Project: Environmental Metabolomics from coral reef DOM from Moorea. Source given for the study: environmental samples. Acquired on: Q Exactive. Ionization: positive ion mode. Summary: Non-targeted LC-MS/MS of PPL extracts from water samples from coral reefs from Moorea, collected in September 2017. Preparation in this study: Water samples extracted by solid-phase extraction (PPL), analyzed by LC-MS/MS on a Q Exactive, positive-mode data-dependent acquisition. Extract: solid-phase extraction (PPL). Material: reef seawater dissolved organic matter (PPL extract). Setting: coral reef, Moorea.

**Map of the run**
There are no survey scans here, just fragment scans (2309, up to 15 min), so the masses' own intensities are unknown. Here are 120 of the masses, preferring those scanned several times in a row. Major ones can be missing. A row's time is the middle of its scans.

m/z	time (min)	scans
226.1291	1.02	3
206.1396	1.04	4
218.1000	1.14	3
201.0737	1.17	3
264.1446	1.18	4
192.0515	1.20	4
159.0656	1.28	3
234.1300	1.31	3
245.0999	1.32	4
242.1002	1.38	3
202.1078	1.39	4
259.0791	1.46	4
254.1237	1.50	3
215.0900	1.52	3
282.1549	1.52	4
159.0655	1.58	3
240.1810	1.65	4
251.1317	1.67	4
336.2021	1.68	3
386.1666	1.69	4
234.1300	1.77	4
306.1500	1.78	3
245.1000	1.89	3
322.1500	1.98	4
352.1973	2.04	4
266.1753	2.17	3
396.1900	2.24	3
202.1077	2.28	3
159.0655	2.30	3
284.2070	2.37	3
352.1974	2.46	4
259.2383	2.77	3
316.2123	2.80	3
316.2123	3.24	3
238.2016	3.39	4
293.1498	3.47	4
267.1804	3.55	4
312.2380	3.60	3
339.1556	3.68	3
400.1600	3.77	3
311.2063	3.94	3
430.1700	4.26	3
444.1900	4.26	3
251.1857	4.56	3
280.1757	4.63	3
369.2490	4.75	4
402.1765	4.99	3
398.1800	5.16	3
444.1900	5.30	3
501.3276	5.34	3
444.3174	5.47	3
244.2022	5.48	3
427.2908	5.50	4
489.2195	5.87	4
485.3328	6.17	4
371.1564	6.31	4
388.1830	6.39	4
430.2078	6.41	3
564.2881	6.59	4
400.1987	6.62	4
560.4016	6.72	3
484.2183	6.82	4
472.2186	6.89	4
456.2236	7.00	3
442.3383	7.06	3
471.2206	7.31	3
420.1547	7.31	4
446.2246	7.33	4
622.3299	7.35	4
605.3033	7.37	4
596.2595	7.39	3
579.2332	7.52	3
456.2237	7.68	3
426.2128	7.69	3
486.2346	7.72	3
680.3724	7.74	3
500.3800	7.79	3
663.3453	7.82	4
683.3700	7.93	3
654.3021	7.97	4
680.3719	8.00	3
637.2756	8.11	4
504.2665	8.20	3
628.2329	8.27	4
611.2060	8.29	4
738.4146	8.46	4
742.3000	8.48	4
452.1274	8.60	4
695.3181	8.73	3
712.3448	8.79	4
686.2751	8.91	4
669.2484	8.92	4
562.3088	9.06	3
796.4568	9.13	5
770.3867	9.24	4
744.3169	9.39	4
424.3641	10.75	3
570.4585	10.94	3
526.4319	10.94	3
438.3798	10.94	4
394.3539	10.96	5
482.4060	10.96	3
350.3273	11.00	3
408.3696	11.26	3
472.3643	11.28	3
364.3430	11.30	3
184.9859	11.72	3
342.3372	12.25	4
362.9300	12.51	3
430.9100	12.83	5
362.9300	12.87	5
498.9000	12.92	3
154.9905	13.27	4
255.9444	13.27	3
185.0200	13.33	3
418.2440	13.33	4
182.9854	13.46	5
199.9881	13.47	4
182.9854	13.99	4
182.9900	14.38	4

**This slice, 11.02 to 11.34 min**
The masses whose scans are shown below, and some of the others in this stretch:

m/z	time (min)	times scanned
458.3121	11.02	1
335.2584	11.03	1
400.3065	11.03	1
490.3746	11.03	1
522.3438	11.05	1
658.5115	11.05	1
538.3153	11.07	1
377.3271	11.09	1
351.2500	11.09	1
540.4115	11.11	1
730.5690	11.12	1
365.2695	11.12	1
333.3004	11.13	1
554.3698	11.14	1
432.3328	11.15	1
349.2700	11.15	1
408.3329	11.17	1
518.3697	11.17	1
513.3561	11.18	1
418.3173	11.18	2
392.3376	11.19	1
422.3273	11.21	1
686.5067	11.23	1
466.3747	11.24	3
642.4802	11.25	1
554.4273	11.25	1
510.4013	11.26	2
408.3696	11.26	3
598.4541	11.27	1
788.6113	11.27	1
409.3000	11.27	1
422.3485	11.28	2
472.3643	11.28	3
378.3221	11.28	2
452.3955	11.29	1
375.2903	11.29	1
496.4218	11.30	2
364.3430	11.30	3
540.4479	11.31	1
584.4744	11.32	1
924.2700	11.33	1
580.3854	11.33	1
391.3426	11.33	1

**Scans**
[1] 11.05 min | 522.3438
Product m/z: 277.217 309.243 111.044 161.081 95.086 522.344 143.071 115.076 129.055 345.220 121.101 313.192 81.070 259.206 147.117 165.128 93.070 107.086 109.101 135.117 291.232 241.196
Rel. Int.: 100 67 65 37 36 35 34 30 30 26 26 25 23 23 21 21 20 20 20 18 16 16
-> Ion formula probably C29H48NO7+.
Peak formulas, by exact mass:
- 81.070: C6H9+
- 93.070: C7H9+
- 95.086: C7H11+
- 107.086: C8H11+
- 109.101: C8H13+
- 111.044: C6H7O2+
- 115.076: C6H11O2+
- 121.101: C9H13+
- 129.055: C6H9O3+
- 135.117: C10H15+
- 143.071: C7H11O3+
- 147.117: C11H15+
- 161.081: C7H13O4+
- 165.128: C11H17O+
- 241.196: C18H25+
- 259.206: C18H27O+
- 277.217: C18H29O2+
- 291.232: C19H31O2+
- 309.243: C19H33O3+
- 522.344: precursor

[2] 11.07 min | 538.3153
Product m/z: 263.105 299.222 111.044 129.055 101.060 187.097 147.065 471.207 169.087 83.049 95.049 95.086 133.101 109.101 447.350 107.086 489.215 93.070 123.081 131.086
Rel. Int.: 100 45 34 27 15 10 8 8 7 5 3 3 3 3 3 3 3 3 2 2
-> Ion formula probably C30H45NNaO6+. Another ion of the same compound would help confirm this.
Peak formulas, by exact mass:
- 83.049: C5H7O+
- 101.060: C5H9O2+
- 111.044: C6H7O2+
- 129.055: C6H9O3+
- 147.065: C6H11O4+
- 169.087: C9H13O3+
- 187.097: C9H15O4+
- 263.105: C16H16NaO2+
- 299.222: C17H31O4+

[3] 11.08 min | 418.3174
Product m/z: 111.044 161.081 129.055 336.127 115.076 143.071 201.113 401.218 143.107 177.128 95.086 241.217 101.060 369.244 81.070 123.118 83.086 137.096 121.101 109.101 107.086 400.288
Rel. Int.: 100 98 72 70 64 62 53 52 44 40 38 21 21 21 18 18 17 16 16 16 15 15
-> Ion C22H44NO6+, likely [M+NH4]+ of C22H40O6; structure open. This scan alone may not settle the call.
Peak formulas, by exact mass:
- 81.070: C6H9+
- 83.086: C6H11+
- 95.086: C7H11+
- 101.060: C5H9O2+
- 107.086: C8H11+
- 109.101: C8H13+
- 111.044: C6H7O2+
- 115.076: C6H11O2+
- 121.101: C9H13+
- 123.118: C9H15+
- 129.055: C6H9O3+
- 137.096: C9H13O+
- 143.071: C7H11O3+
- 143.107: C8H15O2+
- 161.081: C7H13O4+
- 177.128: C12H17O+
- 201.113: C10H17O4+
- 241.217: C15H29O2+ (C7H15NO4 lost)

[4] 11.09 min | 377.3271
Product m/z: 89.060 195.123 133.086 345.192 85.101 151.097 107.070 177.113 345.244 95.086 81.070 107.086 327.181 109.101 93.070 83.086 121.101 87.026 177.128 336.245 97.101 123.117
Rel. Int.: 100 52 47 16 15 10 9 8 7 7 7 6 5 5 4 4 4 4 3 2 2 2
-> [M+H]+ of C21H44O5; a weak lead is 2-[2-[2-(2-tridecoxyethoxy)ethoxy]ethoxy]ethanol, CCCCCCCCCCCCCOCCOCCOCCOCCO or something close to it. Class: Organooxygen compounds.
Peak formulas, by exact mass:
- 81.070: C6H9+
- 83.086: C6H11+
- 85.101: C6H13+
- 93.070: C7H9+
- 95.086: C7H11+
- 107.070: C4H11O3+
- 107.086: C8H11+
- 109.101: C8H13+
- 121.101: C9H13+
- 151.097: C6H15O4+
- 195.123: C8H19O5+ (C13H26 lost)

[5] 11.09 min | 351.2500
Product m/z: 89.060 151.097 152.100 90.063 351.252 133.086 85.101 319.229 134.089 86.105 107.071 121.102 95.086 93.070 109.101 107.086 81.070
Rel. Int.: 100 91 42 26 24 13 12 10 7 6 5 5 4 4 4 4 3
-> Fragments with one fitting formula: 151.097 C6H15O4+, 133.086 C6H13O3+, 107.071 C4H11O3+, 89.060 C4H9O2+, 85.101 C6H13+. Commonly read as 89.060 (polyethylene glycol unit), though other structures fit.

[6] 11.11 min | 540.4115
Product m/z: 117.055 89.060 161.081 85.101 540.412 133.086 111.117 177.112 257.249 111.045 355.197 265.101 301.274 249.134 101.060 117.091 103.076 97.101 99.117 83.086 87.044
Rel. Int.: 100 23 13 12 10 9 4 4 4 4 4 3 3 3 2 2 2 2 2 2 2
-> [M+NH4]+ of C27H54O9; probably CCCCCCCCCCCCOCCOCCOCCOCCOCCOCCOCC(=O)OC or a near isomer. Class: Carboxylic acids and derivatives.
Peak formulas, by exact mass:
- 85.101: C6H13+
- 89.060: C4H9O2+
- 117.055: C5H9O3+
- 133.086: C6H13O3+
- 161.081: C7H13O4+
- 540.412: precursor

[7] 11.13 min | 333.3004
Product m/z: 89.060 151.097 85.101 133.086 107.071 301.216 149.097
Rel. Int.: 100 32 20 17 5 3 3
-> [M+H]+ of C19H40O4; a weak lead is 2-[2-(2-tridecoxyethoxy)ethoxy]ethanol, CCCCCCCCCCCCCOCCOCCOCCO or something close to it. Class: Organooxygen compounds.
Peak formulas, by exact mass:
- 85.101: C6H13+
- 107.071: C4H11O3+
- 151.097: C6H15O4+ (C13H26 lost)

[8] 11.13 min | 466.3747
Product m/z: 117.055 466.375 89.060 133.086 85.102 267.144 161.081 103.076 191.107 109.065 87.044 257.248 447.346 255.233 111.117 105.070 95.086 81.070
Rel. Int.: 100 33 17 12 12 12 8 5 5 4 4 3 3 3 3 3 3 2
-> [M+NH4]+ of C24H48O7; a weak lead is CCCCCCCCCCCCCOCCOCCOCCOCCOCC(=O)OC or something close to it. Class: Carboxylic acids and derivatives.
Peak formulas, by exact mass:
- 85.102: C6H13+
- 103.076: C5H11O2+
- 117.055: C5H9O3+
- 161.081: C7H13O4+
- 191.107: C12H15O2+
- 267.144: C11H23O7+ (C13H29N lost)
- 466.375: precursor

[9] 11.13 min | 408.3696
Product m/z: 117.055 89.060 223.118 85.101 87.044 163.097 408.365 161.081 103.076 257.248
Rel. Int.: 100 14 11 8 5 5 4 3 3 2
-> Ion C22H50NO5+, likely [M+NH4]+ of C22H46O5; structure open. Class: Organooxygen compounds. This scan alone may not settle the call.
Peak formulas, by exact mass:
- 85.101: C6H13+
- 87.044: C4H7O2+
- 117.055: C5H9O3+
- 163.097: C7H15O4+
- 408.365: precursor
Possible structures for C22H46O5 [M+NH4]+ (probability):
- 2-[2-[2-(2-tetradecoxyethoxy)ethoxy]ethoxy]ethanol, CCCCCCCCCCCCCCOCCOCCOCCOCCO (24%)
- not listed (76%)

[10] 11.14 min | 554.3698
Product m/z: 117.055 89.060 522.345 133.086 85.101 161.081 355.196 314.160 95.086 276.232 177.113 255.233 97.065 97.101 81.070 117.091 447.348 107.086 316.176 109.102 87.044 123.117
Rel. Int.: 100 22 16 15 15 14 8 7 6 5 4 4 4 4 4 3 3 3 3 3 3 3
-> Ion formula probably C30H52NO8+.
Peak formulas, by exact mass:
- 85.101: C6H13+
- 95.086: C7H11+
- 117.055: C5H9O3+
- 161.081: C7H13O4+
- 276.232: C18H30NO+
- 314.160: C15H24NO6+
- 522.345: C29H48NO7+ (CH4O lost)

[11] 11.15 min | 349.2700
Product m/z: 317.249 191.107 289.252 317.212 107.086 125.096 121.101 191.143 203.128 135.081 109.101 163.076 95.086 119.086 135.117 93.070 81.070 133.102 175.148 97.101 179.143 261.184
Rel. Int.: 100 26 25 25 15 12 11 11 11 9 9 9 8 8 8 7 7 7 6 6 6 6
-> Fragments with one fitting formula: 135.117 C10H15+, 135.081 C9H11O+, 133.102 C10H13+, 125.096 C8H13O+, 121.101 C9H13+, 119.086 C9H11+, 109.101 C8H13+, 107.086 C8H11+, 97.101 C7H13+, 95.086 C7H11+, 93.070 C7H9+, 81.070 C6H9+.

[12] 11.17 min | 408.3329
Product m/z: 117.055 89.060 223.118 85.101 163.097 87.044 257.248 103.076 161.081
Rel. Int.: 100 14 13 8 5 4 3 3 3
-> [M+NH4]+ of C21H42O6; probably methyl 2-[2-[2-(2-dodecoxyethoxy)ethoxy]ethoxy]acetate, CCCCCCCCCCCCOCCOCCOCCOCC(=O)OC or a near isomer. Class: Carboxylic acids and derivatives.
Peak formulas, by exact mass:
- 85.101: C6H13+
- 87.044: C4H7O2+
- 117.055: C5H9O3+
- 163.097: C7H15O4+
- 223.118: C9H19O6+ (C12H27N lost)

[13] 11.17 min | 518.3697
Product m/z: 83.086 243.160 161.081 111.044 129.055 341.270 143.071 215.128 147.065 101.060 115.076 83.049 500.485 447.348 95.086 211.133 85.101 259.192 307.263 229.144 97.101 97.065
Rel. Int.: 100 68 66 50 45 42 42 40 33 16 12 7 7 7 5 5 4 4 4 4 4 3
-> Ion formula probably C27H52NO8+.
Peak formulas, by exact mass:
- 83.049: C5H7O+
- 83.086: C6H11+
- 85.101: C6H13+
- 95.086: C7H11+
- 101.060: C5H9O2+
- 111.044: C6H7O2+
- 115.076: C6H11O2+
- 129.055: C6H9O3+
- 143.071: C7H11O3+
- 147.065: C6H11O4+
- 161.081: C7H13O4+
- 211.133: C12H19O3+
- 215.128: C11H19O4+
- 243.160: C13H23O4+
- 259.192: C14H27O4+
- 341.270: C20H37O4+ (C7H15NO4 lost)

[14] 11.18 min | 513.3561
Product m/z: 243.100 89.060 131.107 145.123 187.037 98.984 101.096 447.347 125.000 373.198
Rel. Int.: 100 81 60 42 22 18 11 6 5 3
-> Ion C25H54O8P+, likely [M+H]+ of C25H53O8P; structure open.
Peak formulas, by exact mass:
- 89.060: C4H9O2+
- 98.984: H4O4P+
- 101.096: C6H13O+
- 125.000: C2H6O4P+
- 131.107: C7H15O2+
- 145.123: C8H17O2+
- 187.037: C4H12O6P+
- 243.100: C8H20O6P+

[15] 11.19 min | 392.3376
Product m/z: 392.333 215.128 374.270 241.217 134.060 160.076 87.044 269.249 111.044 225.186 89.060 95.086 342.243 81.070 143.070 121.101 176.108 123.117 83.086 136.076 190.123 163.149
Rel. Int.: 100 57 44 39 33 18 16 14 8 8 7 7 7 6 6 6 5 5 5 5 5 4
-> Fragments with one fitting formula: 163.149 C12H19+, 143.070 C7H11O3+, 136.076 C8H10NO+, 123.117 C9H15+, 121.101 C9H13+, 111.044 C6H7O2+, 95.086 C7H11+, 89.060 C4H9O2+, 87.044 C4H7O2+, 83.086 C6H11+, 81.070 C6H9+.

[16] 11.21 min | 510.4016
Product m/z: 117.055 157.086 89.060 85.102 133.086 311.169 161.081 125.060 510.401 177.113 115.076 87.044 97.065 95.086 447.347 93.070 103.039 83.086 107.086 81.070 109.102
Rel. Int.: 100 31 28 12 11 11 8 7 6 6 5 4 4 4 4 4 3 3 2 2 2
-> [M+NH4]+ of C26H52O8; a weak lead is CCCCCCCCCCCCCOCCOCCOCCOCCOCCOCC(=O)OC or something close to it. Class: Carboxylic acids and derivatives.
Peak formulas, by exact mass:
- 85.102: C6H13+
- 87.044: C4H7O2+
- 89.060: C4H9O2+
- 97.065: C6H9O+
- 115.076: C6H11O2+
- 117.055: C5H9O3+
- 125.060: C7H9O2+
- 133.086: C6H13O3+
- 157.086: C8H13O3+
- 161.081: C7H13O4+
- 177.113: C8H17O4+
- 311.169: C13H27O8+ (C13H29N lost)
- 510.401: precursor

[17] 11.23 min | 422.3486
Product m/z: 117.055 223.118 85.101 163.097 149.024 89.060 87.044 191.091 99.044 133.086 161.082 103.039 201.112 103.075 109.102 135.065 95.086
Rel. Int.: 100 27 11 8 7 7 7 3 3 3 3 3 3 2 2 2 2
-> [M+NH4]+ of C22H44O6; a weak lead is methyl 2-[2-[2-(2-tridecoxyethoxy)ethoxy]ethoxy]acetate, CCCCCCCCCCCCCOCCOCCOCCOCC(=O)OC or something close to it. Class: Carboxylic acids and derivatives.
Peak formulas, by exact mass:
- 85.101: C6H13+
- 87.044: C4H7O2+
- 117.055: C5H9O3+
- 163.097: C7H15O4+
- 223.118: C9H19O6+ (C13H29N lost)

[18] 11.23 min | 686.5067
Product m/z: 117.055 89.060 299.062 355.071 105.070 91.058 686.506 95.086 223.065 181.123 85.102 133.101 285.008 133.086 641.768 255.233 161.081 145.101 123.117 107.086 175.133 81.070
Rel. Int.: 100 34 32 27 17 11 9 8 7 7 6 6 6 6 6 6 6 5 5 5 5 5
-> [M+NH4]+ of C34H68O12; a weak lead is CCCCCCCCCCCCCOCCOCCOCCOCCOCCOCCOCCOCCOCCOCC(=O)OC or something close to it. Class: Carboxylic acids and derivatives.
Peak formulas, by exact mass:
- 81.070: C6H9+
- 85.102: C6H13+
- 89.060: C4H9O2+
- 95.086: C7H11+
- 105.070: C8H9+
- 107.086: C8H11+
- 117.055: C5H9O3+
- 123.117: C9H15+
- 133.086: C6H13O3+
- 133.101: C10H13+
- 145.101: C11H13+
- 161.081: C7H13O4+
- 175.133: C9H19O3+
- 181.123: C11H17O2+
- 255.233: C16H31O2+
- 299.062: C9H15O11+
- 686.506: precursor
Possible structures for C34H68O12 [M+NH4]+ (probability):
- CCCCCCCCCCCCCOCCOCCOCCOCCOCCOCCOCCOCCOCCOCC(=O)OC (27%)
- not listed (73%)

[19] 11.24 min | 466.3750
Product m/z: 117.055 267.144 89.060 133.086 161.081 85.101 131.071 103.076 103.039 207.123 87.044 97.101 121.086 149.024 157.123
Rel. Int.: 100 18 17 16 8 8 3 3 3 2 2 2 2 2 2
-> [M+NH4]+ of C24H48O7; a weak lead is CCCCCCCCCCCCCOCCOCCOCCOCCOCC(=O)OC or something close to it. Class: Carboxylic acids and derivatives.
Peak formulas, by exact mass:
- 85.101: C6H13+
- 117.055: C5H9O3+
- 161.081: C7H13O4+
- 267.144: C11H23O7+ (C13H29N lost)

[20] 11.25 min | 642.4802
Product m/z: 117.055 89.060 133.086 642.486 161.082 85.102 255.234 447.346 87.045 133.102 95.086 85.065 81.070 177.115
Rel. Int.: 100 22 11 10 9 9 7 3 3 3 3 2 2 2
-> [M+NH4]+ of C32H64O11; a weak lead is CCCCCCCCCCCCCOCCOCCOCCOCCOCCOCCOCCOCCOCC(=O)OC or something close to it. Class: Carboxylic acids and derivatives.
Peak formulas, by exact mass:
- 85.102: C6H13+
- 89.060: C4H9O2+
- 117.055: C5H9O3+
- 133.086: C6H13O3+
- 642.486: precursor

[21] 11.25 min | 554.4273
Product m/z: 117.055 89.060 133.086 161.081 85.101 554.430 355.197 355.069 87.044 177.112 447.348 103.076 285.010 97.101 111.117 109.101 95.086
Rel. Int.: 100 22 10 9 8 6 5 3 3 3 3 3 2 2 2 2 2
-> [M+NH4]+ of C28H56O9; probably CCCCCCCCCCCCCOCCOCCOCCOCCOCCOCCOCC(=O)OC or a near isomer. Class: Carboxylic acids and derivatives.
Peak formulas, by exact mass:
- 85.101: C6H13+
- 89.060: C4H9O2+
- 117.055: C5H9O3+
- 133.086: C6H13O3+
- 161.081: C7H13O4+
- 355.197: C15H31O9+ (C13H29N lost)
- 554.430: precursor

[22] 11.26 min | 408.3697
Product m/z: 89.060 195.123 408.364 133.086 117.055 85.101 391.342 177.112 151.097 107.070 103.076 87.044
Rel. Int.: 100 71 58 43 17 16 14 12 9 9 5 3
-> Losses from the precursor: NH3 to 391.342. Fragments with one fitting formula: 133.086 C6H13O3+, 117.055 C5H9O3+, 107.070 C4H11O3+, 89.060 C4H9O2+, 85.101 C6H13+. Commonly read as 133.086 (polyethylene glycol unit), 89.060 (polyethylene glycol unit), though other structures fit.

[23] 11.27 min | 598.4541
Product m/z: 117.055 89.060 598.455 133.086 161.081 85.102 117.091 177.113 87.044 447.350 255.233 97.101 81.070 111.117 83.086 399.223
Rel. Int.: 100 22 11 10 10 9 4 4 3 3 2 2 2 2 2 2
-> [M+NH4]+ of C30H60O10; a weak lead is CCCCCCCCCCCCCOCCOCCOCCOCCOCCOCCOCCOCC(=O)OC or something close to it. Class: Carboxylic acids and derivatives.
Peak formulas, by exact mass:
- 85.102: C6H13+
- 89.060: C4H9O2+
- 117.055: C5H9O3+
- 133.086: C6H13O3+
- 161.081: C7H13O4+
- 598.455: precursor

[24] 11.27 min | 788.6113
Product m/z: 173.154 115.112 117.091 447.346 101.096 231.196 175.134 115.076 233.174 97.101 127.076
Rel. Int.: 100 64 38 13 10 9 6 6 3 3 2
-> Ion C40H86NO13+, likely [M+NH4]+ of C40H82O13; structure open. Class: Organooxygen compounds.
Peak formulas, by exact mass:
- 101.096: C6H13O+
- 115.076: C6H11O2+
- 115.112: C7H15O+
- 117.091: C6H13O2+
- 173.154: C10H21O2+
- 175.134: C9H19O3+
- 231.196: C13H27O3+
Possible structures for C40H82O13 [M+NH4]+ (probability):
- CCCCOCC(C)OCC(C)OCC(C)OCC(C)OCC(C)OCC(C)OCC(C)OCC(C)OCC(C)OCC(C)OCC(C)OCC(C)O (49%)
- CCCCOC(C)COC(C)COC(C)COC(C)COC(C)COC(C)COC(C)COC(C)COC(C)COC(C)COC(C)COC(C)CO (15%)
- not listed (36%)

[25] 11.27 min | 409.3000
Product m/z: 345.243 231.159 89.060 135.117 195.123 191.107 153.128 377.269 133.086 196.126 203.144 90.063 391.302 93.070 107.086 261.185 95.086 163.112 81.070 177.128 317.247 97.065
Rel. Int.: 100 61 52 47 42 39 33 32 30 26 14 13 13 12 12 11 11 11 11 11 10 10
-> Fragments with one fitting formula: 163.112 C11H15O+, 153.128 C10H17O+, 135.117 C10H15+, 133.086 C6H13O3+, 107.086 C8H11+, 97.065 C6H9O+, 95.086 C7H11+, 93.070 C7H9+, 89.060 C4H9O2+, 81.070 C6H9+. Commonly read as 133.086 (polyethylene glycol unit), 89.060 (polyethylene glycol unit), though other structures fit.

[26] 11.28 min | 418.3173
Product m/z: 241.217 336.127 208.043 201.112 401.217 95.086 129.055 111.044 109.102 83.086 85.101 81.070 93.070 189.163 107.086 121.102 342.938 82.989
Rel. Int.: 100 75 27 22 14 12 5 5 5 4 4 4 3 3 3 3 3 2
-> Ion C22H44NO6+, likely [M+NH4]+ of C22H40O6; structure open. This scan alone may not settle the call.
Peak formulas, by exact mass:
- 83.086: C6H11+
- 95.086: C7H11+
- 109.102: C8H13+
- 111.044: C6H7O2+
- 129.055: C6H9O3+
- 201.112: C10H17O4+
- 241.217: C15H29O2+ (C7H15NO4 lost)

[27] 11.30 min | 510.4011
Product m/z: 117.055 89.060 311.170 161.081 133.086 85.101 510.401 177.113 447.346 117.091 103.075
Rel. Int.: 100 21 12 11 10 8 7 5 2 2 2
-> [M+NH4]+ of C26H52O8; a weak lead is CCCCCCCCCCCCCOCCOCCOCCOCCOCCOCC(=O)OC or something close to it. Class: Carboxylic acids and derivatives.
Peak formulas, by exact mass:
- 85.101: C6H13+
- 89.060: C4H9O2+
- 117.055: C5H9O3+
- 133.086: C6H13O3+
- 161.081: C7H13O4+
- 177.113: C8H17O4+
- 311.170: C13H27O8+ (C13H29N lost)
- 510.401: precursor

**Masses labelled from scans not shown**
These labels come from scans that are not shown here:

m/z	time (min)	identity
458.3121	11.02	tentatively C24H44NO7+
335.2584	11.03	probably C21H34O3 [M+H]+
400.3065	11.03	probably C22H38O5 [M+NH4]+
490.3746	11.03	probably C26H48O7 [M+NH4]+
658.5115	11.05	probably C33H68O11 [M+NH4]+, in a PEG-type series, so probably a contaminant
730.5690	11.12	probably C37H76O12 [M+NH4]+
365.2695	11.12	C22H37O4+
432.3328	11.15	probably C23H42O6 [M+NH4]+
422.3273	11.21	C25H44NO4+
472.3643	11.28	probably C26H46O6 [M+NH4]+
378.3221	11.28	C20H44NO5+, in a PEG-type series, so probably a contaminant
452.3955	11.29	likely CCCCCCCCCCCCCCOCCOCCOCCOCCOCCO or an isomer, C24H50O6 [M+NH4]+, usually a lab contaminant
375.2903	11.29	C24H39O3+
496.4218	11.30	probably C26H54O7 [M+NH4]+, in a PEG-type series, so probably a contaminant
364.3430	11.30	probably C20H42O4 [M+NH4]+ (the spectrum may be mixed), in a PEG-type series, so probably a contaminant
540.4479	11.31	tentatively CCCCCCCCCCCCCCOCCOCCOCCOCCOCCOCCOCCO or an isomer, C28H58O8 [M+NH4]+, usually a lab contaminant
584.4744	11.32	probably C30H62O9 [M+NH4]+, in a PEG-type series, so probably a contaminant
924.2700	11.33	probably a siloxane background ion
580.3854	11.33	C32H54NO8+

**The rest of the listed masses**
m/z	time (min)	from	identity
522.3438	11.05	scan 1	tentatively C29H48NO7+
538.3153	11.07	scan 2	tentatively C30H45NNaO6+
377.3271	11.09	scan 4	tentatively 2-[2-[2-(2-tridecoxyethoxy)ethoxy]ethoxy]ethanol or an isomer, C21H44O5 [M+H]+, usually a lab contaminant
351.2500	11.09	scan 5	unknown
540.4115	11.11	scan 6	likely CCCCCCCCCCCCOCCOCCOCCOCCOCCOCCOCC(=O)OC or an isomer, C27H54O9 [M+NH4]+, usually a lab contaminant
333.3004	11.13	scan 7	tentatively 2-[2-(2-tridecoxyethoxy)ethoxy]ethanol or an isomer, C19H40O4 [M+H]+, usually a lab contaminant
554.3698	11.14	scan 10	tentatively C30H52NO8+
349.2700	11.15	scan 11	unknown
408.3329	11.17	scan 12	likely methyl 2-[2-[2-(2-dodecoxyethoxy)ethoxy]ethoxy]acetate or an isomer, C21H42O6 [M+NH4]+, usually a lab contaminant
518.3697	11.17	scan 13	tentatively C27H52NO8+
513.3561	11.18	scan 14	probably C25H53O8P [M+H]+
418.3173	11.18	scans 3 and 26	probably C22H40O6 [M+NH4]+
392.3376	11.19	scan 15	unknown
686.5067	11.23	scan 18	tentatively CCCCCCCCCCCCCOCCOCCOCCOCCOCCOCCOCCOCCOCCOCC(=O)OC or an isomer, C34H68O12 [M+NH4]+, usually a lab contaminant
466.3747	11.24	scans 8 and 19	tentatively CCCCCCCCCCCCCOCCOCCOCCOCCOCC(=O)OC or an isomer, C24H48O7 [M+NH4]+, usually a lab contaminant
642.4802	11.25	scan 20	tentatively CCCCCCCCCCCCCOCCOCCOCCOCCOCCOCCOCCOCCOCC(=O)OC or an isomer, C32H64O11 [M+NH4]+, usually a lab contaminant
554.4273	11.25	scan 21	likely CCCCCCCCCCCCCOCCOCCOCCOCCOCCOCCOCC(=O)OC or an isomer, C28H56O9 [M+NH4]+, usually a lab contaminant
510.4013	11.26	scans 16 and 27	tentatively CCCCCCCCCCCCCOCCOCCOCCOCCOCCOCC(=O)OC or an isomer, C26H52O8 [M+NH4]+, usually a lab contaminant
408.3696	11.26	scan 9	probably C22H46O5 [M+NH4]+, in a PEG-type series, so probably a contaminant
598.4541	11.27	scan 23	tentatively CCCCCCCCCCCCCOCCOCCOCCOCCOCCOCCOCCOCC(=O)OC or an isomer, C30H60O10 [M+NH4]+, usually a lab contaminant
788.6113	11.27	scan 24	probably C40H82O13 [M+NH4]+
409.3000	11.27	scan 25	unknown
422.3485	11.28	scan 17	tentatively methyl 2-[2-[2-(2-tridecoxyethoxy)ethoxy]ethoxy]acetate or an isomer, C22H44O6 [M+NH4]+, usually a lab contaminant
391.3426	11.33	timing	probably [M+H]+ of the molecule that gives 408.3696 (C22H46O5), in a PEG-type series, so probably a contaminant

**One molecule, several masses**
- At 11.26 min, 2 masses probably come from one molecule, C22H46O5, in a PEG-type series, so probably a contaminant: 408.3696 [M+NH4]+ and 391.3426 [M+H]+.